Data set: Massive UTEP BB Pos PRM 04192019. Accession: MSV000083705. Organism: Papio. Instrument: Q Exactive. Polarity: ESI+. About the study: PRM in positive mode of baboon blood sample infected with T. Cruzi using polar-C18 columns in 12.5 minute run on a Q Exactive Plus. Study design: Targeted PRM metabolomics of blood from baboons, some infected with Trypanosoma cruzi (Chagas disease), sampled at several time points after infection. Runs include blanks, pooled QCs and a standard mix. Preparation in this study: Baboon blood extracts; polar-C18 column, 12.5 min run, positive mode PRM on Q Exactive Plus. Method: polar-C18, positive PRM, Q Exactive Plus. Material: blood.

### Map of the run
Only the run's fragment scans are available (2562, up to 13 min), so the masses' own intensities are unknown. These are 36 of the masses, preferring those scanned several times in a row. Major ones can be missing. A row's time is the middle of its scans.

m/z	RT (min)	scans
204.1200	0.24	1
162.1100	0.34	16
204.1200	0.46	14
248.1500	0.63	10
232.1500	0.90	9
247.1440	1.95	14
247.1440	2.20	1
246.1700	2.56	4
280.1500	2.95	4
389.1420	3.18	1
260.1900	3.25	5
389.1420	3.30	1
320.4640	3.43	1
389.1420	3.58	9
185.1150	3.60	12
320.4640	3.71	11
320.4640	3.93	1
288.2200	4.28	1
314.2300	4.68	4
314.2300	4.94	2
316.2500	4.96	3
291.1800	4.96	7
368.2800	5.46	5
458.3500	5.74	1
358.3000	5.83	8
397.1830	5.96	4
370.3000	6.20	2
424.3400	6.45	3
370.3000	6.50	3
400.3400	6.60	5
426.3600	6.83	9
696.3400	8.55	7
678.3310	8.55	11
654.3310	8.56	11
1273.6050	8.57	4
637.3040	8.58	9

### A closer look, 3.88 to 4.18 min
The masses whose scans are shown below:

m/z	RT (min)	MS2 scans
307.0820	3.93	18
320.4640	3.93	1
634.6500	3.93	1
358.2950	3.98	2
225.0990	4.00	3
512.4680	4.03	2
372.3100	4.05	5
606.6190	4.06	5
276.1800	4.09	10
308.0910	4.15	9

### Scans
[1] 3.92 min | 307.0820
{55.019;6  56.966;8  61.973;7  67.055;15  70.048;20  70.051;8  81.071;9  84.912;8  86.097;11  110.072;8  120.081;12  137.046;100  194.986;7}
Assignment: Fragments with one fitting formula: 120.081 C8H10N+, 86.097 C5H12N+, 81.071 C6H9+, 67.055 C5H7+, 55.019 C3H3O+.

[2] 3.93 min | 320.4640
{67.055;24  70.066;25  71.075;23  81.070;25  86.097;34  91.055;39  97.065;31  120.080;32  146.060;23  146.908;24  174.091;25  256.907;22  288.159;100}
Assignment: Fragments with one fitting formula: 91.055 C7H7+, 86.097 C5H12N+, 81.070 C6H9+, 70.066 C4H8N+, 67.055 C5H7+.

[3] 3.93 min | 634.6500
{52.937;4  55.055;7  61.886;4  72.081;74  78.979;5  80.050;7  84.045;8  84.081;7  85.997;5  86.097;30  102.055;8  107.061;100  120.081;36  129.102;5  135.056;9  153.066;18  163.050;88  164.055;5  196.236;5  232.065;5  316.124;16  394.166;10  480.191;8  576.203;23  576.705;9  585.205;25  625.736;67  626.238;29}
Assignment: Fragments with one fitting formula: 120.081 C8H10N+, 102.055 C4H8NO2+, 86.097 C5H12N+, 84.081 C5H10N+, 84.045 C4H6NO+, 80.050 C5H6N+, 72.081 C4H10N+, 55.055 C4H7+.

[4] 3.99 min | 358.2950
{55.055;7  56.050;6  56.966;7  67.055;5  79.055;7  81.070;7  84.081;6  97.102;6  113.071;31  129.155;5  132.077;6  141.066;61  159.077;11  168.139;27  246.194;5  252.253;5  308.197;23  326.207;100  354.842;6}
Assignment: Ion formula probably C20H40NO4+. A better scan would help confirm this.

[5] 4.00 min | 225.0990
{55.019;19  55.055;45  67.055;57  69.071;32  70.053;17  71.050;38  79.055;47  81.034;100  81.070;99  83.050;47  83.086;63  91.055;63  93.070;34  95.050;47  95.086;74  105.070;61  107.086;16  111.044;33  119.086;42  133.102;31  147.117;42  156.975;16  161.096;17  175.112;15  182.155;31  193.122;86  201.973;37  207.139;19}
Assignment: Fragments with one fitting formula: 133.102 C10H13+, 119.086 C9H11+, 107.086 C8H11+, 105.070 C8H9+, 95.086 C7H11+, 93.070 C7H9+, 91.055 C7H7+, 83.086 C6H11+, 81.070 C6H9+, 79.055 C6H7+, 69.071 C5H9+, 67.055 C5H7+, 55.055 C4H7+, 55.019 C3H3O+.

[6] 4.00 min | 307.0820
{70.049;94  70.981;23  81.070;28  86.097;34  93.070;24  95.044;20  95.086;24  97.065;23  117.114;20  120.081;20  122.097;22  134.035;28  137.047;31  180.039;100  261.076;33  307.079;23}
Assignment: Precursor loses CH2O2 to 261.076. Fragments with one fitting formula: 122.097 C8H12N+, 117.114 C4H13N4+, 95.086 C7H11+, 93.070 C7H9+, 86.097 C5H12N+, 81.070 C6H9+.

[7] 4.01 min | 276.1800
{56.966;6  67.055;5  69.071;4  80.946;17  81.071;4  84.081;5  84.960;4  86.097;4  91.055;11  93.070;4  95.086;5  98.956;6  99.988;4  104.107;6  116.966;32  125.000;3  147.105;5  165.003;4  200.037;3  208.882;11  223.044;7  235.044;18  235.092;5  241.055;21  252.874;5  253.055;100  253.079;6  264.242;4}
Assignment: Fragments with one fitting formula: 104.107 C5H14NO+, 91.055 C7H7+.

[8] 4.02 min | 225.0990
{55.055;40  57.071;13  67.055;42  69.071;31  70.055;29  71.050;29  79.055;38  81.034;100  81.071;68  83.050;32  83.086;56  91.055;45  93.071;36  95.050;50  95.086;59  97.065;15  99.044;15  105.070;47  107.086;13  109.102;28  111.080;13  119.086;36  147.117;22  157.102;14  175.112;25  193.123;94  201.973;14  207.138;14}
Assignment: Fragments with one fitting formula: 157.102 C12H13+, 119.086 C9H11+, 109.102 C8H13+, 107.086 C8H11+, 105.070 C8H9+, 95.086 C7H11+, 93.071 C7H9+, 91.055 C7H7+, 83.086 C6H11+, 81.071 C6H9+, 79.055 C6H7+, 69.071 C5H9+, 67.055 C5H7+, 57.071 C4H9+, 55.055 C4H7+.

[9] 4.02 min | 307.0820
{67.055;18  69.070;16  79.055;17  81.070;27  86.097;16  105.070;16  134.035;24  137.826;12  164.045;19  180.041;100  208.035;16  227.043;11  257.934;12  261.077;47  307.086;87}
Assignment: Precursor loses CH2O2 to 261.077. Fragments with one fitting formula: 105.070 C8H9+, 86.097 C5H12N+, 81.070 C6H9+, 79.055 C6H7+, 69.070 C5H9+, 67.055 C5H7+.

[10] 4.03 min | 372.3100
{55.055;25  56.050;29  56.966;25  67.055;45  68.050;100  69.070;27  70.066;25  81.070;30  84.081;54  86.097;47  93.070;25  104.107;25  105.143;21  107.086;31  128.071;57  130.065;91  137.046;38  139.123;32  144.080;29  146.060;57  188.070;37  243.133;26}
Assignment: Ion formula probably C21H42NO4+. A better scan would help confirm this.
Peak formulas, by exact mass: 55.055: C4H7+; 56.050: C3H6N+; 67.055: C5H7+; 68.050: C4H6N+; 69.070: C5H9+; 70.066: C4H8N+; 81.070: C6H9+; 84.081: C5H10N+; 86.097: C5H12N+; 93.070: C7H9+; 104.107: C5H14NO+; 107.086: C8H11+; 128.071: C6H10NO2+; 130.065: C9H8N+; 144.080: C10H10N+

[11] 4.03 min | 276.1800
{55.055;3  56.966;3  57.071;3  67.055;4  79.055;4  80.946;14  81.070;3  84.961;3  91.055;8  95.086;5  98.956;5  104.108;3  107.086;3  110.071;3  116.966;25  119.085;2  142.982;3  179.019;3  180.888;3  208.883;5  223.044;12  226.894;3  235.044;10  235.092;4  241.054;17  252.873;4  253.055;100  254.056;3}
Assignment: Ion formula probably C13H26NO5+. The call may need more than this one scan. Some main peaks are unassigned, so the spectrum may be mixed.

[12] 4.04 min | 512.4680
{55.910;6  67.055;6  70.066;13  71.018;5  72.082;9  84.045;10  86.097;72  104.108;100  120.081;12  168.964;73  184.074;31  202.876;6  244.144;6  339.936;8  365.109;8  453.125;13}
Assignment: Fragments with one fitting formula: 120.081 C8H10N+, 104.108 C5H14NO+, 86.097 C5H12N+, 84.045 C4H6NO+, 72.082 C4H10N+, 70.066 C4H8N+, 67.055 C5H7+.

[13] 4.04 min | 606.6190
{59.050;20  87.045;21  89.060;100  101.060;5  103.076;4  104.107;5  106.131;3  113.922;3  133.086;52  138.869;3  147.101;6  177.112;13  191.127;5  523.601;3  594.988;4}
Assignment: Fragments with one fitting formula: 104.107 C5H14NO+, 89.060 C4H9O2+, 87.045 C4H7O2+, 59.050 C3H7O+.

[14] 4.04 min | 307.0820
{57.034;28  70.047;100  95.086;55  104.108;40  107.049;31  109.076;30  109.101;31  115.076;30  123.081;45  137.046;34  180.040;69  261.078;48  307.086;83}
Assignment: Ion formula probably C15H15O7+. A better scan would help confirm this.

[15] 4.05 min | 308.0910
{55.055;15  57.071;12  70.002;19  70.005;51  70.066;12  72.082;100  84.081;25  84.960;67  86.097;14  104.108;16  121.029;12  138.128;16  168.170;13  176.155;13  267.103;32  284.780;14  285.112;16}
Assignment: Fragments with one fitting formula: 104.108 C5H14NO+, 86.097 C5H12N+, 84.081 C5H10N+, 72.082 C4H10N+, 70.066 C4H8N+, 57.071 C4H9+, 55.055 C4H7+.

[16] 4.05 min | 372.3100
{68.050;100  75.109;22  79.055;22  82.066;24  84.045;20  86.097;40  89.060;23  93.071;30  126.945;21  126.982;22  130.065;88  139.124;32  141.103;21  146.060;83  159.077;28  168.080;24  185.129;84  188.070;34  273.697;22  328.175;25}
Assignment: Ion formula probably C21H42NO4+. A better scan would help confirm this.

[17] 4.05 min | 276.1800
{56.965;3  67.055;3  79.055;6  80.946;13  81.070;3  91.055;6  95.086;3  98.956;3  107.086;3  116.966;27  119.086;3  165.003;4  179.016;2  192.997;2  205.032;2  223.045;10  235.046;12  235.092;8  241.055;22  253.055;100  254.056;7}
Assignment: Fragments with one fitting formula: 91.055 C7H7+, 79.055 C6H7+.

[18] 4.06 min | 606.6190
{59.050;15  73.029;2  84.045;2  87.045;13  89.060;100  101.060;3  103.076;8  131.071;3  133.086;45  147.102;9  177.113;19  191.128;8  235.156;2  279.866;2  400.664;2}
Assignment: Fragments with one fitting formula: 89.060 C4H9O2+, 87.045 C4H7O2+, 59.050 C3H7O+.

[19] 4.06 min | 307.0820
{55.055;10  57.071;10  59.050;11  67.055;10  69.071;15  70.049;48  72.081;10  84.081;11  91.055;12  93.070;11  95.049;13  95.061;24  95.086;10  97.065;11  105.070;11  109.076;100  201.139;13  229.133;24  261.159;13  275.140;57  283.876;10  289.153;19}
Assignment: Fragments with one fitting formula: 109.076 C6H9N2+, 105.070 C8H9+, 95.086 C7H11+, 95.061 C5H7N2+, 93.070 C7H9+, 91.055 C7H7+, 84.081 C5H10N+, 72.081 C4H10N+, 69.071 C5H9+, 67.055 C5H7+, 59.050 C3H7O+, 57.071 C4H9+, 55.055 C4H7+.

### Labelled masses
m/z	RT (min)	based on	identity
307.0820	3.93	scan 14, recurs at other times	tentatively C15H15O7+ (perhaps background, or a peak's tail)
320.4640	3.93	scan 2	unlabelled
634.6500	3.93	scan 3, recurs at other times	unlabelled (perhaps background, or a peak's tail)
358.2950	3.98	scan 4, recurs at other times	tentatively C20H40NO4+ (perhaps background, or a peak's tail)
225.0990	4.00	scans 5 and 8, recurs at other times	unlabelled (perhaps background, or a peak's tail)
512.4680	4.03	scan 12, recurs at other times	unlabelled (perhaps background, or a peak's tail)
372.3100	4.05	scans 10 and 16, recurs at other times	tentatively C21H42NO4+ (perhaps background, or a peak's tail)
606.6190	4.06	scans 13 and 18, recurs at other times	unlabelled (perhaps background, or a peak's tail)
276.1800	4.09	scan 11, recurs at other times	tentatively C13H26NO5+ (the spectrum may be mixed) (perhaps background, or a peak's tail)
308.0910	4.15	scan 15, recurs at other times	unlabelled (perhaps background, or a peak's tail)